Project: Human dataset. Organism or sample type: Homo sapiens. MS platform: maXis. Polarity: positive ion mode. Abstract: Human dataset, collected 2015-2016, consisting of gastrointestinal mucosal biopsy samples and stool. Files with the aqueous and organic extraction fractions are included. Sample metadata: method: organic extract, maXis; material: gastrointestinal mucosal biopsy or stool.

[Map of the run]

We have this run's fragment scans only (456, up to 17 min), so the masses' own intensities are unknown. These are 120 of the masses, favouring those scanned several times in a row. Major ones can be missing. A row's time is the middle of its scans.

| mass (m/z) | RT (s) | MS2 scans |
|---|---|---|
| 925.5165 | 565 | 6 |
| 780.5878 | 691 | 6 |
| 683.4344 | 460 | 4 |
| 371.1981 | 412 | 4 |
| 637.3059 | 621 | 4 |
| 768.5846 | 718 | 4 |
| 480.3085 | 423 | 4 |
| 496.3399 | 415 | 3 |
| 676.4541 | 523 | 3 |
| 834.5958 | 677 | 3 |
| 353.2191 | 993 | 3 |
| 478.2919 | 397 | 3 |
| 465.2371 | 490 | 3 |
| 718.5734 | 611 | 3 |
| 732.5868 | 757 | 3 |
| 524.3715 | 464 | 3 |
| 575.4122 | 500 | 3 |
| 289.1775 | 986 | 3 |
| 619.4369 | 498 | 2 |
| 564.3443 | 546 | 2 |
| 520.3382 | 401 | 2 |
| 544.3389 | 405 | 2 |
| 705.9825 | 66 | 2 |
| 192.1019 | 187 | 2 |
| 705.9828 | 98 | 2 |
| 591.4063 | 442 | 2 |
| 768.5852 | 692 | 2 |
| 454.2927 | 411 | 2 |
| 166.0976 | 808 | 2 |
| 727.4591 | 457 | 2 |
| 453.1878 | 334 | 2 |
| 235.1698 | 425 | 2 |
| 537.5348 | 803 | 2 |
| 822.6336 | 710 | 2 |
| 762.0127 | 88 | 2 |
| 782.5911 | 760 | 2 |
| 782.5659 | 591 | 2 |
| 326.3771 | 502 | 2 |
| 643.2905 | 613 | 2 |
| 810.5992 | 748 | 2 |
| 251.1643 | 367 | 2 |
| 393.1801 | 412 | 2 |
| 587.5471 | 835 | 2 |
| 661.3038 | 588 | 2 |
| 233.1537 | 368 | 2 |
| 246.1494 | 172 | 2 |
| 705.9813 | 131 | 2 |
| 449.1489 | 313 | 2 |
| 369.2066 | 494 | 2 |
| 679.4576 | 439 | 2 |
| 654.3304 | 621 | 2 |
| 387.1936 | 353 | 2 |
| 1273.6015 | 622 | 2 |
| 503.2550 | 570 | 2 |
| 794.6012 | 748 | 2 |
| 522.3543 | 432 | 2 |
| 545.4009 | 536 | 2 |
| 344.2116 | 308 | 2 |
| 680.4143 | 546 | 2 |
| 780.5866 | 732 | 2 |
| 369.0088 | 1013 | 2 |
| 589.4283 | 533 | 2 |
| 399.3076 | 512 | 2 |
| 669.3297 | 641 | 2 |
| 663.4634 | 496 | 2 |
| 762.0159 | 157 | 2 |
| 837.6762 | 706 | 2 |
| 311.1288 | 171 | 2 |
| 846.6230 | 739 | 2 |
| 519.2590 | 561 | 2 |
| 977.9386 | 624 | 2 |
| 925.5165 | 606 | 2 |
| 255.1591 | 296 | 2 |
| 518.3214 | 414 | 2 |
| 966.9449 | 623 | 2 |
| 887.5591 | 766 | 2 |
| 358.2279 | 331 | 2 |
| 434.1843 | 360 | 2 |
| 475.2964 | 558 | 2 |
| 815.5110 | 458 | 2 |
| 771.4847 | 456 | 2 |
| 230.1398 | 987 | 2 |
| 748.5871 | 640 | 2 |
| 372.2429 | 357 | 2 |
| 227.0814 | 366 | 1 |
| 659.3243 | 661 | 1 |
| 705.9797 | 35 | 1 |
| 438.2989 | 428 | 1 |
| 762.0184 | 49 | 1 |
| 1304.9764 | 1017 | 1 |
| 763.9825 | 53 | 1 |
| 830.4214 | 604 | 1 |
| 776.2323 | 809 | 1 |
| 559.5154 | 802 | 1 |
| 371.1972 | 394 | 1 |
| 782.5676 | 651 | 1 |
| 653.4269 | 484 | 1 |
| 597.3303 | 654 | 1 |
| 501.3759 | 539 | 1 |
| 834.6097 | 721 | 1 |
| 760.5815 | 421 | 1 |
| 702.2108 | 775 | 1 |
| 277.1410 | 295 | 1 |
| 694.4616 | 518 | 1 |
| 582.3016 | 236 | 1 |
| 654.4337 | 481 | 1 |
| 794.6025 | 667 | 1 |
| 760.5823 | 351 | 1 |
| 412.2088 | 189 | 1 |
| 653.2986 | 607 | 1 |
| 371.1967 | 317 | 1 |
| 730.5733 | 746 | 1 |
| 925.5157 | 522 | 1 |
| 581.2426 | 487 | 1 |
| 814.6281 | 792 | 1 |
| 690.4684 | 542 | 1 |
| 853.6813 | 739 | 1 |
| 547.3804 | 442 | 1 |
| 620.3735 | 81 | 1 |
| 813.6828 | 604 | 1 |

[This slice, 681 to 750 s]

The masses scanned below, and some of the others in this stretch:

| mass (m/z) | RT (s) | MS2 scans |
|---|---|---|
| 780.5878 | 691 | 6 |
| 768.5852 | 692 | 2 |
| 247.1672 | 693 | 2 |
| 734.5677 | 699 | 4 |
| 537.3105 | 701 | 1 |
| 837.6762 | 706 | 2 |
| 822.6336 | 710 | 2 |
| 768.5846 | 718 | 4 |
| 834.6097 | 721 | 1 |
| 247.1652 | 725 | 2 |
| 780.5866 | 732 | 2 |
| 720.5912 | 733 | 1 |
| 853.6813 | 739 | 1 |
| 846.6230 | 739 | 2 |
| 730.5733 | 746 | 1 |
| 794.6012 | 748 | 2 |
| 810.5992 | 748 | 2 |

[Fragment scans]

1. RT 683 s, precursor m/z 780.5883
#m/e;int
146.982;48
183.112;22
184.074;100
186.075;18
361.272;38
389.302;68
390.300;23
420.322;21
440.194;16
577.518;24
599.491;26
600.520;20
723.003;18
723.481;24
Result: Assigned product ions: 577.518 C37H69O4+, 390.300 C24H40NO3+, 389.302 C25H41O3+, 361.272 C23H37O3+, 186.075 C8H12NO4+. Tentative composition C45H83NO7P+.

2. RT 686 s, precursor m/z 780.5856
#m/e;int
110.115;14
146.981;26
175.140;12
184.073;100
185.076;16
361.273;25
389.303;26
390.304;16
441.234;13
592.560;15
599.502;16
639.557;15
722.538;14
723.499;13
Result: Peaks explained: 599.502 C39H67O4+, 389.303 C25H41O3+, 361.273 C23H37O3+. Tentative composition C45H83NO7P+. Class: Glycerophospholipids.

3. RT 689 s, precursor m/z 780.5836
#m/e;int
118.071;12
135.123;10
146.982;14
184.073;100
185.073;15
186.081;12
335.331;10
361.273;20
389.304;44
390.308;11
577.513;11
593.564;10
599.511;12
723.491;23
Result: Tentative composition C45H83NO7P+.

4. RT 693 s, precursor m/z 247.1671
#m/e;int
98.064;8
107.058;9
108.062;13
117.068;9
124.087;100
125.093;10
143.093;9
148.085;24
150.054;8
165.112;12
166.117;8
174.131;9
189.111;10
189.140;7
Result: Tentative composition C12H19N6+. This spectrum alone may not be enough to confirm it.

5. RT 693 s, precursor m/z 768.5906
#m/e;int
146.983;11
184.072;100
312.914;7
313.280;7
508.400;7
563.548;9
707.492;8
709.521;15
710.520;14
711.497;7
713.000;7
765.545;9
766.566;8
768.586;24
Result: Losses from the precursor: C3H9N to 709.521. Likely the lipid PC O-36:4 (C44H82NO7P, [M+H]+).

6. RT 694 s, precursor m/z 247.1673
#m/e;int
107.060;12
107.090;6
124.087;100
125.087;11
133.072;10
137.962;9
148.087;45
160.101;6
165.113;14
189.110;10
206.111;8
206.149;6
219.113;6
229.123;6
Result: Tentative composition C12H19N6+. This spectrum alone may not be enough to confirm it.

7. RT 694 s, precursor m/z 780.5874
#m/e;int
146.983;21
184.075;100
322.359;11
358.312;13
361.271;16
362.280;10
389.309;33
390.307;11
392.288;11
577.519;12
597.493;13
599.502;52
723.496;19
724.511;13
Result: Assigned product ions: 599.502 C39H67O4+, 361.271 C23H37O3+, 358.312 C24H40NO+, 146.983 C4H4O4P+. Tentative composition C45H83NO7P+. Class: Glycerophospholipids.

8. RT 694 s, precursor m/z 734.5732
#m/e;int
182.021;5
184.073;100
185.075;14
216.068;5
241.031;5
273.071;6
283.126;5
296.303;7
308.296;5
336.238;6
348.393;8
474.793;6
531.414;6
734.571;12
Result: Peaks explained: 531.414 C30H60O5P+, 308.296 C20H38NO+, 182.021 C4H9NO5P+. Tentative composition C40H81NO8P+. Class: Glycerophospholipids.

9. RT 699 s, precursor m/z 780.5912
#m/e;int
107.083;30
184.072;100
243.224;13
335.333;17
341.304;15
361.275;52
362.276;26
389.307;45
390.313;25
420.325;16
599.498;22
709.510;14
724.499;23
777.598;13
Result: Assigned product ions: 709.510 C41H74O7P+, 341.304 C21H41O3+. Tentative composition C45H83NO7P+.

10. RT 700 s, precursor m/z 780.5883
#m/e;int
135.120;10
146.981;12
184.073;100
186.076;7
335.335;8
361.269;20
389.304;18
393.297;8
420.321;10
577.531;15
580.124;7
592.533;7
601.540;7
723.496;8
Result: Assigned ions: 420.321 C22H47NO4P+, 393.297 C24H41O4+, 389.304 C25H41O3+. Ion C45H83NO7P+, likely [M+H]+ of C45H82NO7P; structure open. Class: Glycerophospholipids.

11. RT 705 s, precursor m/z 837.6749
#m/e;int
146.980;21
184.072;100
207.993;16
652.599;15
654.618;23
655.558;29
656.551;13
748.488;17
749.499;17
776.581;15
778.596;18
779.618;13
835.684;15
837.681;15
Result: Losses from the precursor: C3H9N to 778.596.

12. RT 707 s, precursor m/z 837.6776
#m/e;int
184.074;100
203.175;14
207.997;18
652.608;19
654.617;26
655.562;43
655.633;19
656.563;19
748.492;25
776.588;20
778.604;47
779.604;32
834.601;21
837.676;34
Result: Losses from the precursor: C3H9N to 778.604.

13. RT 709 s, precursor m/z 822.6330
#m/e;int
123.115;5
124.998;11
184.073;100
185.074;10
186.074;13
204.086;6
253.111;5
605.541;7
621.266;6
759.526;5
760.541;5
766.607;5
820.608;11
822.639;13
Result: Assigned product ions: 766.607 C45H85NO6P+, 124.998 C2H6O4P+. Likely the lipid PC O-40:5 (C48H88NO7P, [M+H]+).

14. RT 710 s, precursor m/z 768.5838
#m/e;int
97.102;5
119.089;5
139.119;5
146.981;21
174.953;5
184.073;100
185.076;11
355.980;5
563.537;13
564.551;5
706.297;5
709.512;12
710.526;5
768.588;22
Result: Losses from the precursor: C3H9N to 709.512. Fragments: 709.512 C41H74O7P+, 563.537 C37H71O3+. Likely the lipid PC O-36:4 (C44H82NO7P, [M+H]+).

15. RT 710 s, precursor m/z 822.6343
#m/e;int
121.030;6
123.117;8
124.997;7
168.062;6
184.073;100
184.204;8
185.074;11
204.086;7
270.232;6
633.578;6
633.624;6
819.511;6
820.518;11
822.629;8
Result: Assigned ions: 633.578 C41H77O4+, 184.204 C12H26N+, 123.117 C9H15+. [M+H]+ of PC O-40:5, C48H88NO7P (rule-based lipid annotation). Only the total of carbons and double bonds is known.

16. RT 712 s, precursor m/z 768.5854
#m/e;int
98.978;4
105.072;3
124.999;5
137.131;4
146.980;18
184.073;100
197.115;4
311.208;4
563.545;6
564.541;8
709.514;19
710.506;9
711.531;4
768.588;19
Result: Losses from the precursor: C3H9N to 709.514. Tentatively the lipid PC O-36:4 (C44H82NO7P, [M+H]+). This scan alone may not settle the call.

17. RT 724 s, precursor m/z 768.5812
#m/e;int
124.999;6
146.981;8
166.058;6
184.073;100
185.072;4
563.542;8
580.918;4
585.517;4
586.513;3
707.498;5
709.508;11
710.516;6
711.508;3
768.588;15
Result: Losses from the precursor: C3H9N to 709.508. Ion C44H83NO7P+, likely [M+H]+ of C44H82NO7P; structure open. Class: Glycerophospholipids. This scan alone may not settle the call.

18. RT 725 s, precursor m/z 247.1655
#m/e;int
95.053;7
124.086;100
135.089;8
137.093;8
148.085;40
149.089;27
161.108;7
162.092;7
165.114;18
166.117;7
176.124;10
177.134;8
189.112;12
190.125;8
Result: Tentative composition C12H19N6+. This scan alone may not settle the call.

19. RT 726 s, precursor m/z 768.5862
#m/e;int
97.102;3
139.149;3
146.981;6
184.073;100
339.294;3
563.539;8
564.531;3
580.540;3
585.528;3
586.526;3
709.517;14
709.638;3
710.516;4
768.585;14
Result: Losses from the precursor: C3H9N to 709.517. Ion C44H83NO7P+, likely [M+H]+ of C44H82NO7P; structure open. Class: Glycerophospholipids. This scan alone may not settle the call.

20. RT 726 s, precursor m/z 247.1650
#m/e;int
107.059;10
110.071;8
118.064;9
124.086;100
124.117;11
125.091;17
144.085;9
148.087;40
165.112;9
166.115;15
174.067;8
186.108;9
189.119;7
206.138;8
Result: Assigned ions: 165.112 C8H13N4+, 148.087 C8H10N3+, 124.086 C6H10N3+, 118.064 C8H8N+, 110.071 C5H8N3+, 107.059 C6H7N2+. Tentative composition C12H19N6+.

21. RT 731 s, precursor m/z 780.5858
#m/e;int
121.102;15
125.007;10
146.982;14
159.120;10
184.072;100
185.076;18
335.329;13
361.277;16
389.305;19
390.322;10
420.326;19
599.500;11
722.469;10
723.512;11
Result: Fragments: 389.305 C25H41O3+, 335.329 C23H43O+, 121.102 C9H13+. Tentative composition C45H83NO7P+.

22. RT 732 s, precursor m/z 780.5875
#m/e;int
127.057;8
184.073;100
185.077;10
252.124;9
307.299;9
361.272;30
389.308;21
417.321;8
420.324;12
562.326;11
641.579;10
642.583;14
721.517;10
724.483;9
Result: Assigned product ions: 721.517 C42H74O7P+, 642.583 C42H76NO3+, 361.272 C23H37O3+, 307.299 C21H39O+, 252.124 C13H18NO4+. Ion C45H83NO7P+, likely [M+H]+ of C45H82NO7P; structure open.

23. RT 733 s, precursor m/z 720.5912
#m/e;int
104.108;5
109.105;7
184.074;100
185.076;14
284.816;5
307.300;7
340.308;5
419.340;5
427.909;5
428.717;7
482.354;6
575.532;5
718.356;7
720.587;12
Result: Fragment formulas: 307.300 C21H39O+, 104.108 C5H14NO+. ether phosphatidylcholine; PC O-32:0; C40H82NO7P; [M+H]+. Only the total of carbons and double bonds is known.

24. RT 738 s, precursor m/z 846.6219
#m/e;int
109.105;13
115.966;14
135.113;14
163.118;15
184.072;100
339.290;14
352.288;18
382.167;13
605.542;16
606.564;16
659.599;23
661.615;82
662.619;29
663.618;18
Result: Fragment formulas: 661.615 C43H81O4+, 659.599 C43H79O4+, 339.290 C21H39O3+. Level 3: PS 40:1 | C46H88NO10P | [M+H]+.

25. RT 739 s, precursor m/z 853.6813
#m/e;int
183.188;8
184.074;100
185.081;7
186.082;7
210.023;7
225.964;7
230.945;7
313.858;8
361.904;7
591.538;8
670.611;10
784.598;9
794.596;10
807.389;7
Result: No confident match or formula.

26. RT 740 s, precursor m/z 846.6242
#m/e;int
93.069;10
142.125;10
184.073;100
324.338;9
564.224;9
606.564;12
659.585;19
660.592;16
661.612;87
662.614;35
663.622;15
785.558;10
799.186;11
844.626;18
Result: Fragments: 661.612 C43H81O4+, 660.592 C42H78NO4+. [M+H]+ of PS 40:1, C46H88NO10P (rule-based lipid annotation). Only the total of carbons and double bonds is known.

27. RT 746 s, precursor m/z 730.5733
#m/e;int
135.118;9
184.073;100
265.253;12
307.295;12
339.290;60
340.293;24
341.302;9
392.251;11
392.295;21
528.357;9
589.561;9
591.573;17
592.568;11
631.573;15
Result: Composition C41H81NO7P+; not identified further.

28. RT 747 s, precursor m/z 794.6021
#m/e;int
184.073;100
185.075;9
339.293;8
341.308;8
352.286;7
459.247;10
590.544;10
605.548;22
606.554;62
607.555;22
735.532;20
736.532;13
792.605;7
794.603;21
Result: Losses from the precursor: C3H9N to 735.532. Assigned ions: 735.532 C43H76O7P+, 606.554 C35H77NO4P+, 605.548 C39H73O4+. Ion C46H85NO7P+, likely [M+H]+ of C46H84NO7P; structure open. Class: Glycerophospholipids.

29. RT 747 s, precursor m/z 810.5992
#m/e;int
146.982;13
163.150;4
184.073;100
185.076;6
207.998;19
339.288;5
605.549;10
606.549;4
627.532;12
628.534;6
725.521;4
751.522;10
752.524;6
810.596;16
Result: Composition C44H86NNaO8P+; not identified further. Class: Glycerophospholipids.

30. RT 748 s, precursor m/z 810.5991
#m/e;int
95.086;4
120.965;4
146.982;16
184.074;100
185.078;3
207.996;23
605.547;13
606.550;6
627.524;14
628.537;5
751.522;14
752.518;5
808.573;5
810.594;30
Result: Assigned ions: 752.518 C40H76NNaO8P+, 751.522 C41H77NaO8P+, 207.996 C3H8NNaO6P+, 146.982 C2H5NaO4P+, 95.086 C7H11+. Composition C44H86NNaO8P+; not identified further. Class: Glycerophospholipids.

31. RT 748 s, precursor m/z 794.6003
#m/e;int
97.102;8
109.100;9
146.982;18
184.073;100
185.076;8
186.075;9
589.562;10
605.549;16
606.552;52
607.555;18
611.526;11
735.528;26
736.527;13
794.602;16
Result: Losses from the precursor: C3H9N to 735.528. Fragment formulas: 736.527 C40H76NNaO7P+, 735.528 C41H77NaO7P+, 146.982 C2H5NaO4P+, 109.100 C8H13+. Tentative composition C44H86NNaO7P+. Class: Glycerophospholipids.

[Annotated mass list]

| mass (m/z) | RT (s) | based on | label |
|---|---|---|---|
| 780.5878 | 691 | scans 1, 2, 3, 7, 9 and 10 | probably C45H82NO7P [M+H]+ |
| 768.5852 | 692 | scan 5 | likely PC O-36:4, C44H82NO7P [M+H]+ |
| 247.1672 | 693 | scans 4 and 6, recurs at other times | tentatively C12H19N6+ (perhaps background, or a peak's tail) |
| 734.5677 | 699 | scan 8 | tentatively C40H81NO8P+ |
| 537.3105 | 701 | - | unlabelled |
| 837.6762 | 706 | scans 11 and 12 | unlabelled |
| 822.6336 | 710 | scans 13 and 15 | likely PC O-40:5, C48H88NO7P [M+H]+ |
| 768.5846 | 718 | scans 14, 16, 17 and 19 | likely PC O-36:4, C44H82NO7P [M+H]+ |
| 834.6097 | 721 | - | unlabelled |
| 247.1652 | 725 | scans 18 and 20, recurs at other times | tentatively C12H19N6+ (perhaps background, or a peak's tail) |
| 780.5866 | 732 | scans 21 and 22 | probably C45H82NO7P [M+H]+ |
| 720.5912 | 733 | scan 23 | PC O-32:0, C40H82NO7P [M+H]+ |
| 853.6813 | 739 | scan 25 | unlabelled |
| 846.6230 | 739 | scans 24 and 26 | PS 40:1, C46H88NO10P [M+H]+ |
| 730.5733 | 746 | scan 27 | C41H81NO7P+ |
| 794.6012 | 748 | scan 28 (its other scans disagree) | probably C46H84NO7P [M+H]+ |
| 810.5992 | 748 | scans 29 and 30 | C44H86NNaO8P+ |